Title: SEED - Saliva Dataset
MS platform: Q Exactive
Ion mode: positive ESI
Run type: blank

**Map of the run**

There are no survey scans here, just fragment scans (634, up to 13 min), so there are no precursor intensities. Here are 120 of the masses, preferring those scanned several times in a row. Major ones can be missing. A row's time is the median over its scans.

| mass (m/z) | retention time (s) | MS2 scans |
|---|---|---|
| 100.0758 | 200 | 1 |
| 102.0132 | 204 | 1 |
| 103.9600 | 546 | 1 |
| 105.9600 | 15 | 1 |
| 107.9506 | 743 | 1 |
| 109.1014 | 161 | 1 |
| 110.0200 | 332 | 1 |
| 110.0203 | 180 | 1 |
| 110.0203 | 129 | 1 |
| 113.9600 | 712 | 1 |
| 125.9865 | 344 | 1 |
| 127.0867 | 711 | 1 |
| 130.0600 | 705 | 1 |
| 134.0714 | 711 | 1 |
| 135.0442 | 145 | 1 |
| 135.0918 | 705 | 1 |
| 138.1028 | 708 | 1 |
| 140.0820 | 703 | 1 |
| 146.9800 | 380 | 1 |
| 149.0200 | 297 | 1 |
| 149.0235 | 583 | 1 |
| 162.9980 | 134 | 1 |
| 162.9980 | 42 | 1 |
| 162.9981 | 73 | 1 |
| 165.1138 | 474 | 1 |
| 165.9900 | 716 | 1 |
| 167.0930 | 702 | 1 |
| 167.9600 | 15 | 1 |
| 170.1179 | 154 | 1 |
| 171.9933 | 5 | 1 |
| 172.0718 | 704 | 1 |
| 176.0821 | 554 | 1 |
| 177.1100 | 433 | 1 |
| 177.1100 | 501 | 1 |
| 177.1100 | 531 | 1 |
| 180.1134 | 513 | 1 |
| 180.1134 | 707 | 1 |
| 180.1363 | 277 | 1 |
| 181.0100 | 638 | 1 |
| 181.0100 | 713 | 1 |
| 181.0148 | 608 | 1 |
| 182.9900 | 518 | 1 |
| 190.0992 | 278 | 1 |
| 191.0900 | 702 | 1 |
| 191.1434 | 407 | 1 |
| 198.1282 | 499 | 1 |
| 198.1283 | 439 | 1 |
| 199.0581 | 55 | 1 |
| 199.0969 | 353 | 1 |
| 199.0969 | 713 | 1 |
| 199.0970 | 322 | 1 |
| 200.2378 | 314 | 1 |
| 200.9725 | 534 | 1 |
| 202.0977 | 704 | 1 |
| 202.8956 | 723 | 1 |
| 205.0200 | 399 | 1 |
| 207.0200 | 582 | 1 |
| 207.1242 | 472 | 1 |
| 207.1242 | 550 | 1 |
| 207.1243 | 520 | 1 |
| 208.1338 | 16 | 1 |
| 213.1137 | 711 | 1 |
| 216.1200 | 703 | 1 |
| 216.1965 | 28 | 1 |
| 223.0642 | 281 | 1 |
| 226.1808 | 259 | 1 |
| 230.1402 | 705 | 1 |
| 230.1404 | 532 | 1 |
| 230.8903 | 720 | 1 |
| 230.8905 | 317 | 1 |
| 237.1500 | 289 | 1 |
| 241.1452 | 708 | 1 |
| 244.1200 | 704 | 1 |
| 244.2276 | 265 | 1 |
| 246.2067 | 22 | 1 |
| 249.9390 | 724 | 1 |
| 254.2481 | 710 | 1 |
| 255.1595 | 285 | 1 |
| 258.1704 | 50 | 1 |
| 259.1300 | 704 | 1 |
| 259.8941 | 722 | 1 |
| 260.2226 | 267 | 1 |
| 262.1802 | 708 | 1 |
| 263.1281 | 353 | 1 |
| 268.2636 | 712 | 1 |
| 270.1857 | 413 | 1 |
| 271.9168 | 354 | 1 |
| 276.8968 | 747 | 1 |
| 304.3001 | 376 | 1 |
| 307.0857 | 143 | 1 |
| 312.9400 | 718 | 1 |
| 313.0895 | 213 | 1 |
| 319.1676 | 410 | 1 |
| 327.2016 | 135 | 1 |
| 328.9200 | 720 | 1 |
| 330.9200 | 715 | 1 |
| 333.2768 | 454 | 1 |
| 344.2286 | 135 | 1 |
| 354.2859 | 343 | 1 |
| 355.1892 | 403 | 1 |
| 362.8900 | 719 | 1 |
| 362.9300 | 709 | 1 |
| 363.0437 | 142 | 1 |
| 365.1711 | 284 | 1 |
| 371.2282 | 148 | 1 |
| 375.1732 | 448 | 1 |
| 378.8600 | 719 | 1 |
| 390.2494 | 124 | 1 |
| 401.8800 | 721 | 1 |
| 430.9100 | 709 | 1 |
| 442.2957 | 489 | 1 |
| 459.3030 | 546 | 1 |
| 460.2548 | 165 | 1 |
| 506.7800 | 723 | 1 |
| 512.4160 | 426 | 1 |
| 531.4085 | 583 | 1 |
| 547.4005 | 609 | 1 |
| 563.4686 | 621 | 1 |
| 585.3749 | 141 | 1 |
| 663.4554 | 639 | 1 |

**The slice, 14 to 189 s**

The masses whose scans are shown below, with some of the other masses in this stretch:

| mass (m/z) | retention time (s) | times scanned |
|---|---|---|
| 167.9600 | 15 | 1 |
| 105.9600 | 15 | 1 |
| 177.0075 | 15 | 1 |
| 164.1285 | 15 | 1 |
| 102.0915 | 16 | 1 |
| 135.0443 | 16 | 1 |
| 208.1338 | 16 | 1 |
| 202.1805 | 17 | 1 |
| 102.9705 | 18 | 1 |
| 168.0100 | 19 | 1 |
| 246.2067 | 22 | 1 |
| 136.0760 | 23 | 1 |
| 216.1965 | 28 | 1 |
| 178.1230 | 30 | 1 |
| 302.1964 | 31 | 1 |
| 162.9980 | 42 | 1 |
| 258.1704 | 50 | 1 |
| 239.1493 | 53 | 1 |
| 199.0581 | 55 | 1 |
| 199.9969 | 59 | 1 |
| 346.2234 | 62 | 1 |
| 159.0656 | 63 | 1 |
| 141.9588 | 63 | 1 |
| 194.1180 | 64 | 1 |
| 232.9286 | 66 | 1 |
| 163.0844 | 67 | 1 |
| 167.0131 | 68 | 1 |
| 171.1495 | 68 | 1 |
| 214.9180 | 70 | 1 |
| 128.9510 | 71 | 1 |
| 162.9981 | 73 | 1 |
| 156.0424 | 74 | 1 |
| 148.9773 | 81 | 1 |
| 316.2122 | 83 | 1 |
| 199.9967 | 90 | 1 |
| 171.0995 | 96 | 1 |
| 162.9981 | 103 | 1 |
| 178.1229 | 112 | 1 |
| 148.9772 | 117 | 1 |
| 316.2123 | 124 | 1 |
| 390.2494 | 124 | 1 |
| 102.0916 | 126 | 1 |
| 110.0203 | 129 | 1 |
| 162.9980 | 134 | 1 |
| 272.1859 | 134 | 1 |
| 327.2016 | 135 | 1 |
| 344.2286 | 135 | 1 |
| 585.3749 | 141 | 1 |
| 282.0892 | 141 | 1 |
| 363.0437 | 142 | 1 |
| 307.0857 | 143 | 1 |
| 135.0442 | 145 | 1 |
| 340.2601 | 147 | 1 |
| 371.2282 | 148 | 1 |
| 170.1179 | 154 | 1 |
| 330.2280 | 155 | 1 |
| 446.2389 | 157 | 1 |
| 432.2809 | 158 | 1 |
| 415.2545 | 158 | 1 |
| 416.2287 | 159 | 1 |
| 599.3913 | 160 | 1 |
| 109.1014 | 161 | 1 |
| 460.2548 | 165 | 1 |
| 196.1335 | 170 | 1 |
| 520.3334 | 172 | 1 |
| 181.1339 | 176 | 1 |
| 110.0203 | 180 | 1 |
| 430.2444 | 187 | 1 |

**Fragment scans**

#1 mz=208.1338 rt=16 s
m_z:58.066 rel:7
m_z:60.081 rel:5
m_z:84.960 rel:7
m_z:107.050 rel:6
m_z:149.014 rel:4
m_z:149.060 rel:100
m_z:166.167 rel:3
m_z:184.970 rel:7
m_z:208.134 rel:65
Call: Ion formula C12H18NO2+; adduct and structure open. Confidence 1.00.

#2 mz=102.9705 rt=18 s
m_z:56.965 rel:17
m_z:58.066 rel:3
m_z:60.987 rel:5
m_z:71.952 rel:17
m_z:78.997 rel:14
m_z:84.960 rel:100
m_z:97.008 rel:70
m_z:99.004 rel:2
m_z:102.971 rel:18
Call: Likely inorganic or metal-containing ion. Confidence 0.80.

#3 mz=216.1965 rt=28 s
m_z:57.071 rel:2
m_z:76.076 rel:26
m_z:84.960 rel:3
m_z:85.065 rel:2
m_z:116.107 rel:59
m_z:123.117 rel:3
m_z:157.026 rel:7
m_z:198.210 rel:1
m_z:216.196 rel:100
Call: Ion C12H26NO2+, likely [M+H]+ of C12H25NO2; structure open. Confidence 0.98.

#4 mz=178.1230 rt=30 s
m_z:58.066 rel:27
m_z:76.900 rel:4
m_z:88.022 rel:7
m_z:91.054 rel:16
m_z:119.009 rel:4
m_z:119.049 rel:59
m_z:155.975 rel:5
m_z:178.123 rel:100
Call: Ion formula C11H16NO+; adduct and structure open. Confidence 1.00.
Chance of each structure for C11H16NO [M]+:
  (3-formylphenyl)methyl-trimethylazanium, C[N+](C)(C)Cc1cccc(C=O)c1, p=0.18
  (2-formylphenyl)methyl-trimethylazanium, C[N+](C)(C)Cc1ccccc1C=O, p=0.18
  trimethyl(phenacyl)azanium, C[N+](C)(C)CC(=O)c1ccccc1, p=0.16
  (4-formylphenyl)methyl-trimethylazanium, C[N+](C)(C)Cc1ccc(C=O)cc1, p=0.04
  none of these, p=0.44

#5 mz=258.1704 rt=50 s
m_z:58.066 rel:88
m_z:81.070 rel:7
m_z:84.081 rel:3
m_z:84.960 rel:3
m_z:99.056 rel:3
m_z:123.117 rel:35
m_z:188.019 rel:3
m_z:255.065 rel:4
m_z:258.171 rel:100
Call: Ion C13H24NO4+, likely [M+H]+ of C13H23NO4; structure open. Confidence 0.99.
Chance of each structure for C13H23NO4 [M+H]+:
  4-oxo-4-(2,2,6,6-tetramethylpiperidin-4-yl)oxybutanoic acid, CC1(C)CC(OC(=O)CCC(=O)O)CC(C)(C)N1, p=0.39
  COC(=O)CC(=O)OC1CC(C)(C)NC(C)(C)C1, p=0.07
  none of these, p=0.54

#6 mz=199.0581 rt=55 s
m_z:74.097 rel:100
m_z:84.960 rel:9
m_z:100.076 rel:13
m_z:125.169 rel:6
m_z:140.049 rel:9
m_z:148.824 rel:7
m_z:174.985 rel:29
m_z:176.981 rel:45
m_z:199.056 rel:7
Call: Formula: undetermined. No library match.

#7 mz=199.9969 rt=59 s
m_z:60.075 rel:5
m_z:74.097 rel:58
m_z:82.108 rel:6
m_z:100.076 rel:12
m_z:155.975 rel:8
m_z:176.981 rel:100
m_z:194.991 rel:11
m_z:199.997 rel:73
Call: Formula: undetermined. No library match.

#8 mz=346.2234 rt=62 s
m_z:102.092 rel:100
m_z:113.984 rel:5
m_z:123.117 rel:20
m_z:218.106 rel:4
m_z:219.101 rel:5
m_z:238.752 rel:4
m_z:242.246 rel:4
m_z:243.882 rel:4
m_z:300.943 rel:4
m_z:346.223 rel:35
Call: Best ion formula, uncertain: C17H32NO6+. This scan alone may not settle the call. Confidence 0.87.

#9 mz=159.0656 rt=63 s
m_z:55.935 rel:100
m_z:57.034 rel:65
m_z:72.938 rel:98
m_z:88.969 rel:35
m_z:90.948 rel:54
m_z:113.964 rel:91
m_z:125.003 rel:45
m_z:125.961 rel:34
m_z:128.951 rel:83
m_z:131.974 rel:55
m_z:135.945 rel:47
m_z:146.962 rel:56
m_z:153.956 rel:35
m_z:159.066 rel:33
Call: Best ion formula, uncertain: C7H11O4+. This scan alone may not settle the call. Some main peaks are unassigned, so the spectrum may be mixed.

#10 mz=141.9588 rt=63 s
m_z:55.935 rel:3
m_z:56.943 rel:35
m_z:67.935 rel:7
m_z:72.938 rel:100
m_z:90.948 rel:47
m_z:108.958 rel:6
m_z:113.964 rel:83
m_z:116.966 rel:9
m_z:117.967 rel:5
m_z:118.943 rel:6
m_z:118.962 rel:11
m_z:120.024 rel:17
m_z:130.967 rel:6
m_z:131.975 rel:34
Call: Likely inorganic or metal-containing ion. Confidence 0.80.

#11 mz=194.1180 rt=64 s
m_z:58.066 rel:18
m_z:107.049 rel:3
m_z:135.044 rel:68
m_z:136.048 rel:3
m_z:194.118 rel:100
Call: Mass differences fit C3H9N to 135.044. [M]+ of C11H16NO2; best candidate, uncertain: (4-carboxyphenyl)methyl-trimethylazanium, C[N+](C)(C)Cc1ccc(C(=O)O)cc1. Confidence 0.58.
Chance of each structure for C11H16NO2 [M]+:
  (4-carboxyphenyl)methyl-trimethylazanium, C[N+](C)(C)Cc1ccc(C(=O)O)cc1, p=0.58
  (3-carboxyphenyl)methyl-trimethylazanium, C[N+](C)(C)Cc1cccc(C(=O)O)c1, p=0.06
  none of these, p=0.36

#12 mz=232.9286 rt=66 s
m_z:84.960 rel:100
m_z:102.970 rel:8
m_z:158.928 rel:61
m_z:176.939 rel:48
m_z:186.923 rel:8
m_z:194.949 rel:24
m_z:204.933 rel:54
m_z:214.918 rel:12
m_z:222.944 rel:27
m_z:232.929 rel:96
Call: Likely inorganic or metal-containing ion. Confidence 0.80.

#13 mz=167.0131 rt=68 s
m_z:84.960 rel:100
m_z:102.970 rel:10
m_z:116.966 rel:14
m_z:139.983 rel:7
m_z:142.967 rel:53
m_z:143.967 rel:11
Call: Likely inorganic or metal-containing ion. This scan alone may not settle the call. Confidence 0.78.

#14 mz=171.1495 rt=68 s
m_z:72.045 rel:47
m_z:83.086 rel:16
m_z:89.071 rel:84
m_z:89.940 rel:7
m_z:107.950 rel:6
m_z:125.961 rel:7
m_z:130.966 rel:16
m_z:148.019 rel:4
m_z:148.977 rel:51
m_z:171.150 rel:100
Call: [M+H]+ of C9H18N2O; best candidate, uncertain: 3-Cyclohexyl-1,1-dimethylurea, CN(C)C(=O)NC1CCCCC1. Confidence 0.59.
Chance of each structure for C9H18N2O [M+H]+:
  3-Cyclohexyl-1,1-dimethylurea, CN(C)C(=O)NC1CCCCC1, p=0.59
  none of these, p=0.41

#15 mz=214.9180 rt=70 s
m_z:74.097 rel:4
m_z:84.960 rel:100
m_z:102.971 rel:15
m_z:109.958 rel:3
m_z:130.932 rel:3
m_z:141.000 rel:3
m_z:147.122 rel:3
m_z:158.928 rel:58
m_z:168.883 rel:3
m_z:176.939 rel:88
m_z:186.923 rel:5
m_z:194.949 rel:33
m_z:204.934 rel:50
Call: Likely inorganic or metal-containing ion. Confidence 0.80.

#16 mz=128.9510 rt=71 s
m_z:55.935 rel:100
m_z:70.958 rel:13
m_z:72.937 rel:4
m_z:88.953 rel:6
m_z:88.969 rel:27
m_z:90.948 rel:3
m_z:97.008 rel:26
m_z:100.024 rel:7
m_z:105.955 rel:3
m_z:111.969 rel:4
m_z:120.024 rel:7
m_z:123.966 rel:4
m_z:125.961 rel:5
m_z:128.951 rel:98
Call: Likely inorganic or metal-containing ion. Confidence 0.80.

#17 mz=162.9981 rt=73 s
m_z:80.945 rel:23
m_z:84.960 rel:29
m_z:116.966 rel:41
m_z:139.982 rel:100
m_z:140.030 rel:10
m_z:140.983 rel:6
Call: Likely inorganic or metal-containing ion. Confidence 0.80.

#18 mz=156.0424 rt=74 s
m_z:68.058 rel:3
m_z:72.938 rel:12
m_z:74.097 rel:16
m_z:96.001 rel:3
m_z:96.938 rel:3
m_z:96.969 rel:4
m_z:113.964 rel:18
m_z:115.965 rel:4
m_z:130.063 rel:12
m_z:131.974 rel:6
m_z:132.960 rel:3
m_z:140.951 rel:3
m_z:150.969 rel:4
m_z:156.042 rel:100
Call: Mass differences fit C3H9N to 96.969. Formula: undetermined. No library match.

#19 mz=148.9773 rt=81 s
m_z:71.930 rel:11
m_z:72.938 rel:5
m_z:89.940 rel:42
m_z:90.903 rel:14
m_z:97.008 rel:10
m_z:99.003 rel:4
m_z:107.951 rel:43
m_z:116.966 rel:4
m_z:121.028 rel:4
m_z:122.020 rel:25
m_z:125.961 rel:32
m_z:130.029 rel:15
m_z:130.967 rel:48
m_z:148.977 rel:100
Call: Likely inorganic or metal-containing ion. Confidence 0.80.

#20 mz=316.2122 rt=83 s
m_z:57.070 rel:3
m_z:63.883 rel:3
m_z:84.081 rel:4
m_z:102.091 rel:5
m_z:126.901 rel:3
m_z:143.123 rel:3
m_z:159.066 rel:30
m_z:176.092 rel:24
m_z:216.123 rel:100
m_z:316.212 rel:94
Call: [M+H]+ of C16H29NO5; best candidate, uncertain: COC(=O)CCC(=O)OCCN1C(C)(C)CC(O)CC1(C)C. Confidence 0.64.
Chance of each structure for C16H29NO5 [M+H]+:
  COC(=O)CCC(=O)OCCN1C(C)(C)CC(O)CC1(C)C, p=0.64
  C=C(CC(=O)OC)OOCCN1C(C)(C)CC(O)CC1(C)C, p=0.06
  COC(=O)CCC(=O)OCCN1C(C)(C)CCC(O)C1(C)C, p=0.03
  none of these, p=0.27

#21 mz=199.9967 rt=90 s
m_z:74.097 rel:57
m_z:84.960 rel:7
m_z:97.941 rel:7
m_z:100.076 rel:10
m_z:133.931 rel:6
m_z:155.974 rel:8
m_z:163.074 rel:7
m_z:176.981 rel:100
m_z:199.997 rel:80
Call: Formula: undetermined. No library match.

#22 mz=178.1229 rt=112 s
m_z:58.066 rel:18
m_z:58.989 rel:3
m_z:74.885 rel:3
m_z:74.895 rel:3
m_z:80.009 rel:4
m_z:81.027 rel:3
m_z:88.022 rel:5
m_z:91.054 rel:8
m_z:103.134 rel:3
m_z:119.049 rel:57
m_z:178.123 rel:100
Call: Ion formula C11H16NO+; adduct and structure open. Confidence 1.00.
Chance of each structure for C11H16NO [M]+:
  (3-formylphenyl)methyl-trimethylazanium, C[N+](C)(C)Cc1cccc(C=O)c1, p=0.29
  (2-formylphenyl)methyl-trimethylazanium, C[N+](C)(C)Cc1ccccc1C=O, p=0.27
  trimethyl(phenacyl)azanium, C[N+](C)(C)CC(=O)c1ccccc1, p=0.16
  (4-formylphenyl)methyl-trimethylazanium, C[N+](C)(C)Cc1ccc(C=O)cc1, p=0.04
  none of these, p=0.24

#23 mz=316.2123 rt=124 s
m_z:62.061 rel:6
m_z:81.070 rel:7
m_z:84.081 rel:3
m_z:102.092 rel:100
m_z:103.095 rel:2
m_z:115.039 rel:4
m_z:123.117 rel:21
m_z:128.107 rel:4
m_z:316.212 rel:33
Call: Ion C16H30NO5+, likely [M+H]+ of C16H29NO5; structure open. Confidence 0.91. Class: Fatty Acyls.
Chance of each structure for C16H29NO5 [M+H]+:
  COC(=O)CCC(=O)OCCN1C(C)(C)CC(O)CC1(C)C, p=0.11
  CC1(C)CC(OC(=O)CCCC(=O)O)CC(C)(C)N1CCO (in silico), p=0.03
  COC(=O)CCC(=O)OC1CC(C)(C)N(CCO)C(C)(C)C1 (in silico), p=0.03
  none of these, p=0.83

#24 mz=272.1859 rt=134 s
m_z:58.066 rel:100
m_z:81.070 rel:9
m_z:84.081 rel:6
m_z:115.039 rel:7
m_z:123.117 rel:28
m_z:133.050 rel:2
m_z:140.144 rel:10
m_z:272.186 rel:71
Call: Ion formula C14H26NO4+; adduct and structure open. Confidence 1.00. Class: Fatty Acyls.

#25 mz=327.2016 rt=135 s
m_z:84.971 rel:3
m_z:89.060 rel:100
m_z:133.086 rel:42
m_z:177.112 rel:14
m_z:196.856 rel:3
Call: heptaethylene glycol, OCCOCCOCCOCCOCCOCCOCCO; C14H30O8, [M+H]+. No standard was run. Confidence 0.97. Class: Organooxygen compounds.
Chance of each structure for C14H30O8 [M+H]+:
  heptaethylene glycol, OCCOCCOCCOCCOCCOCCOCCO, p=0.97
  none of these, p=0.03

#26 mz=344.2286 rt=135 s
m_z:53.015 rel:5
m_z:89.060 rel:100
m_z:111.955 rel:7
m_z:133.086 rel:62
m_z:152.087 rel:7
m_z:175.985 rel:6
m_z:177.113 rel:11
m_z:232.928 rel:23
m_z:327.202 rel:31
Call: Appears at about the same time as scan 25, and the two masses fit one molecule, C14H30O8, as [M+H]+ there and [M+NH4]+ here. heptaethylene glycol, OCCOCCOCCOCCOCCOCCOCCO; C14H30O8, [M+NH4]+. No standard was run. Confidence 0.93. Class: Organooxygen compounds.
Chance of each structure for C14H30O8 [M+NH4]+:
  heptaethylene glycol, OCCOCCOCCOCCOCCOCCOCCO, p=0.93
  none of these, p=0.07

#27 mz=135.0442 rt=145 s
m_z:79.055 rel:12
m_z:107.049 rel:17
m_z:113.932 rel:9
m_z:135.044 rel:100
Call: Ion C8H7O2+, likely [M+H]+ of C8H6O2; structure open. Confidence 0.90.
Chance of each structure for C8H6O2 [M+H]+:
  Phthalaldehyde, O=Cc1ccccc1C=O, p=0.41
  Isophthalaldehyde, O=Cc1cccc(C=O)c1, p=0.03
  Terephthalaldehyde, O=Cc1ccc(C=O)cc1, p=0.03
  none of these, p=0.53

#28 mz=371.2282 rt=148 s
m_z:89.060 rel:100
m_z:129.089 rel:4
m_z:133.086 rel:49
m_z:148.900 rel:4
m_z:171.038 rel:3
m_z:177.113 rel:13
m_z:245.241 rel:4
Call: Octaethylene glycol, OCCOCCOCCOCCOCCOCCOCCOCCO; C16H34O9, [M+H]+. No standard was run. Confidence 0.91. Class: Organooxygen compounds.
Chance of each structure for C16H34O9 [M+H]+:
  Octaethylene glycol, OCCOCCOCCOCCOCCOCCOCCOCCO, p=0.91
  none of these, p=0.09

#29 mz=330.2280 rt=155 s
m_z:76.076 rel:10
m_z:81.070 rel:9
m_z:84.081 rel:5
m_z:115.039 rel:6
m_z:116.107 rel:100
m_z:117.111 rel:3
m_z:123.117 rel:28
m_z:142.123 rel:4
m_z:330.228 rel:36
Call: Ion C17H32NO5+, likely [M+H]+ of C17H31NO5; structure open. Confidence 0.97. Class: Fatty Acyls.
Chance of each structure for C17H31NO5 [M+H]+:
  COCCN1C(C)(C)CC(OC(=O)CCCC(=O)O)CC1(C)C (in silico), p=0.09
  COCCN1C(C)(C)CC(OC(=O)CCC(=O)OC)CC1(C)C (in silico), p=0.06
  none of these, p=0.85

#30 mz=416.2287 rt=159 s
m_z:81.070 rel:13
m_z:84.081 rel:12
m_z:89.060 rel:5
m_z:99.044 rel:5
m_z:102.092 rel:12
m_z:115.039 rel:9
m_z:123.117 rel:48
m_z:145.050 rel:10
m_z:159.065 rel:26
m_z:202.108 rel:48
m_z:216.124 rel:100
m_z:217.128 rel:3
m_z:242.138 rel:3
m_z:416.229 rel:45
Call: Ion C20H34NO8+, likely [M+H]+ of C20H33NO8; structure open. Confidence 0.96.

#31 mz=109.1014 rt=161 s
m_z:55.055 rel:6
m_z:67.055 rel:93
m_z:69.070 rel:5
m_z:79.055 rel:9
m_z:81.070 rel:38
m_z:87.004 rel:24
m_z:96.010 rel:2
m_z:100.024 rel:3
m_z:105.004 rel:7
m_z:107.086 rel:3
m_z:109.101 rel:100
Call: Ion formula C8H13+; adduct and structure open. Possibly formed in the source. Confidence 1.00.

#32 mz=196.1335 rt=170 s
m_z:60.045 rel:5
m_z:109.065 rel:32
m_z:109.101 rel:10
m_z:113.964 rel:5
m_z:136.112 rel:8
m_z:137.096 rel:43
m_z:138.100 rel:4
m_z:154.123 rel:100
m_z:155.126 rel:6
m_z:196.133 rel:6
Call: Ion formula C11H18NO2+; adduct and structure open. Confidence 1.00.

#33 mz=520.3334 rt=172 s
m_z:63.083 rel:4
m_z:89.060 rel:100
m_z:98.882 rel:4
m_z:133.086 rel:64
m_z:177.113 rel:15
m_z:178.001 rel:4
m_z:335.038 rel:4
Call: undecaethylene glycol, OCCOCCOCCOCCOCCOCCOCCOCCOCCOCCOCCO; C22H46O12, [M+NH4]+. No standard was run. Confidence 0.94. Class: Organooxygen compounds.
Chance of each structure for C22H46O12 [M+NH4]+:
  undecaethylene glycol, OCCOCCOCCOCCOCCOCCOCCOCCOCCOCCOCCO, p=0.94
  none of these, p=0.06

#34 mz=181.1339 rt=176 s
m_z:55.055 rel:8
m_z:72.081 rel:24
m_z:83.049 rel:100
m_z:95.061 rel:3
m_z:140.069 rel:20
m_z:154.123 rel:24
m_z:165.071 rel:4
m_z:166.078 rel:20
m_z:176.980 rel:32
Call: Ion formula C10H17N2O+; adduct and structure open. Confidence 1.00.

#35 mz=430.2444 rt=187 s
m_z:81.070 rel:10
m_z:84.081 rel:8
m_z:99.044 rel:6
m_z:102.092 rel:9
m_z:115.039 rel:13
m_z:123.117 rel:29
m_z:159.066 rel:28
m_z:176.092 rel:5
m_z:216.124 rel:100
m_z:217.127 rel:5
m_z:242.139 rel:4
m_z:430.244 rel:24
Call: Ion formula C21H36NO8+; adduct and structure open. Confidence 0.99. Class: Carboxylic acids and derivatives.

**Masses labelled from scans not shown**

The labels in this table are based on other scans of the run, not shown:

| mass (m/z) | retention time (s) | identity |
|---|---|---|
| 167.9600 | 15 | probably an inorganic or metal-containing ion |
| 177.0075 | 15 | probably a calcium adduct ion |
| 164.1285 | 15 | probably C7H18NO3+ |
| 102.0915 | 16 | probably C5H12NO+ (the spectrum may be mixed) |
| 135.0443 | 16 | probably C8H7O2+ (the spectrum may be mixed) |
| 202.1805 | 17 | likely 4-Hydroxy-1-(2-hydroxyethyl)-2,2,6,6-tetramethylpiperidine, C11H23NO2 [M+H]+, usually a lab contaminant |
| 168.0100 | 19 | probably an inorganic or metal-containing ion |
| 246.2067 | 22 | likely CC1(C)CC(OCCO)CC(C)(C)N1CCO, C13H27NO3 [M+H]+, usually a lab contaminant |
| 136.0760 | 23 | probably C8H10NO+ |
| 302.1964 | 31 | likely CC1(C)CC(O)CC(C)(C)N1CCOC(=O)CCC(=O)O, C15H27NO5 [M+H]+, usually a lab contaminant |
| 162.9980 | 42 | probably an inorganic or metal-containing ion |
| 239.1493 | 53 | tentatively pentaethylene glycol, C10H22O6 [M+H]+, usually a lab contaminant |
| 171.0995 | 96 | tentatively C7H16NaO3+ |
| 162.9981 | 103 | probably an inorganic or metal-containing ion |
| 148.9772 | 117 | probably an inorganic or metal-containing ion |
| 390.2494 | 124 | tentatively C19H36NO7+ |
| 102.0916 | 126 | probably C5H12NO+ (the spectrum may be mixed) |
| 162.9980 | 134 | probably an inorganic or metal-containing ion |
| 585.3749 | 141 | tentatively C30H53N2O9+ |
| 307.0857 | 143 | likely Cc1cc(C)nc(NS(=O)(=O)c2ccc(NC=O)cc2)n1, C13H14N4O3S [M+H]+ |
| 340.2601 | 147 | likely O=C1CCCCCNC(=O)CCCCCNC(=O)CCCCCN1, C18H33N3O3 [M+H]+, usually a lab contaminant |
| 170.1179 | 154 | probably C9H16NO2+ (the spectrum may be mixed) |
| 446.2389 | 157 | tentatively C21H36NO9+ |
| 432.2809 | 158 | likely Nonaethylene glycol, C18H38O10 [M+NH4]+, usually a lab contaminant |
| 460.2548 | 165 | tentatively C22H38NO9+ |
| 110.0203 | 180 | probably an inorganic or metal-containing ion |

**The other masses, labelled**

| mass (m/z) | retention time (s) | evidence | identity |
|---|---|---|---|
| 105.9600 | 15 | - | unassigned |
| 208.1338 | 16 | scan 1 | C12H18NO2+ |
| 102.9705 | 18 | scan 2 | probably an inorganic or metal-containing ion |
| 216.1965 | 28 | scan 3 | probably C12H25NO2 [M+H]+ |
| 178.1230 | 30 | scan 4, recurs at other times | C11H16NO+ (perhaps background, or a peak's tail) |
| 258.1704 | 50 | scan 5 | probably C13H23NO4 [M+H]+ |
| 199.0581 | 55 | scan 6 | unassigned |
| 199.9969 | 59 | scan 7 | unassigned |
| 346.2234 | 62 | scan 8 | tentatively C17H32NO6+ |
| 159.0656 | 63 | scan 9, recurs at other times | tentatively C7H11O4+ (the spectrum may be mixed) (perhaps background, or a peak's tail) |
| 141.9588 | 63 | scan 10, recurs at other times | probably an inorganic or metal-containing ion (perhaps background, or a peak's tail) |
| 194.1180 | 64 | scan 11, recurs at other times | tentatively (4-carboxyphenyl)methyl-trimethylazanium, C11H16NO2 [M]+, usually a lab contaminant (perhaps background, or a peak's tail) |
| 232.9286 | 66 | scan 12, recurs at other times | probably an inorganic or metal-containing ion (perhaps background, or a peak's tail) |
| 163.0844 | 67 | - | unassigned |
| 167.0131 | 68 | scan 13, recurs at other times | probably an inorganic or metal-containing ion (perhaps background, or a peak's tail) |
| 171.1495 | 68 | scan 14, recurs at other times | tentatively 3-Cyclohexyl-1,1-dimethylurea, C9H18N2O [M+H]+ (perhaps background, or a peak's tail) |
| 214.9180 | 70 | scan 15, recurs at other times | probably an inorganic or metal-containing ion (perhaps background, or a peak's tail) |
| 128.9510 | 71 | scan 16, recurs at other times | probably an inorganic or metal-containing ion (perhaps background, or a peak's tail) |
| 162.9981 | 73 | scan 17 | probably an inorganic or metal-containing ion |
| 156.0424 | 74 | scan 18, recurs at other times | unassigned (perhaps background, or a peak's tail) |
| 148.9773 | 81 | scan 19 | probably an inorganic or metal-containing ion |
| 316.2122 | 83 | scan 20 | tentatively COC(=O)CCC(=O)OCCN1C(C)(C)CC(O)CC1(C)C, C16H29NO5 [M+H]+, usually a lab contaminant |
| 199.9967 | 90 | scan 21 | unassigned |
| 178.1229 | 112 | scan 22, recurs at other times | C11H16NO+ (perhaps background, or a peak's tail) |
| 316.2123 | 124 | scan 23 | probably C16H29NO5 [M+H]+ |
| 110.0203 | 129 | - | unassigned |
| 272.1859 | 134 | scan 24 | C14H26NO4+ |
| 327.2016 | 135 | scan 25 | heptaethylene glycol, C14H30O8 [M+H]+, usually a lab contaminant |
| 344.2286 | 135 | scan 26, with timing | probably [M+NH4]+ of the molecule that gives 327.2016 (heptaethylene glycol), usually a lab contaminant |
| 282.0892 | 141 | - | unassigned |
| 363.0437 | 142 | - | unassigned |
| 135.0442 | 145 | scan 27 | probably C8H6O2 [M+H]+ |
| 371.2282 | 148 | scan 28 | Octaethylene glycol, C16H34O9 [M+H]+, usually a lab contaminant |
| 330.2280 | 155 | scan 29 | probably C17H31NO5 [M+H]+ |
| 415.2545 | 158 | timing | probably [M+H]+ of the molecule that gives 432.2809 (likely Nonaethylene glycol), usually a lab contaminant |
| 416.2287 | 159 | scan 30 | probably C20H33NO8 [M+H]+ |
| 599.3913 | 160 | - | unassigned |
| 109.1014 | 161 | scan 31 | C8H13+ |
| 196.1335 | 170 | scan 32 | C11H18NO2+ |
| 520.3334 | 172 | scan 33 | undecaethylene glycol, C22H46O12 [M+NH4]+, usually a lab contaminant |
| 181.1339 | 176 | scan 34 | C10H17N2O+ |
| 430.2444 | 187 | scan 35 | C21H36NO8+ |

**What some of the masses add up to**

- At 135 s, 2 masses probably come from one molecule, heptaethylene glycol (C14H30O8), usually a lab contaminant: 327.2016 [M+H]+ and 344.2286 [M+NH4]+.
- At 158 s, 2 masses probably come from one molecule, likely Nonaethylene glycol (C18H38O10), usually a lab contaminant: 432.2809 [M+NH4]+ and 415.2545 [M+H]+.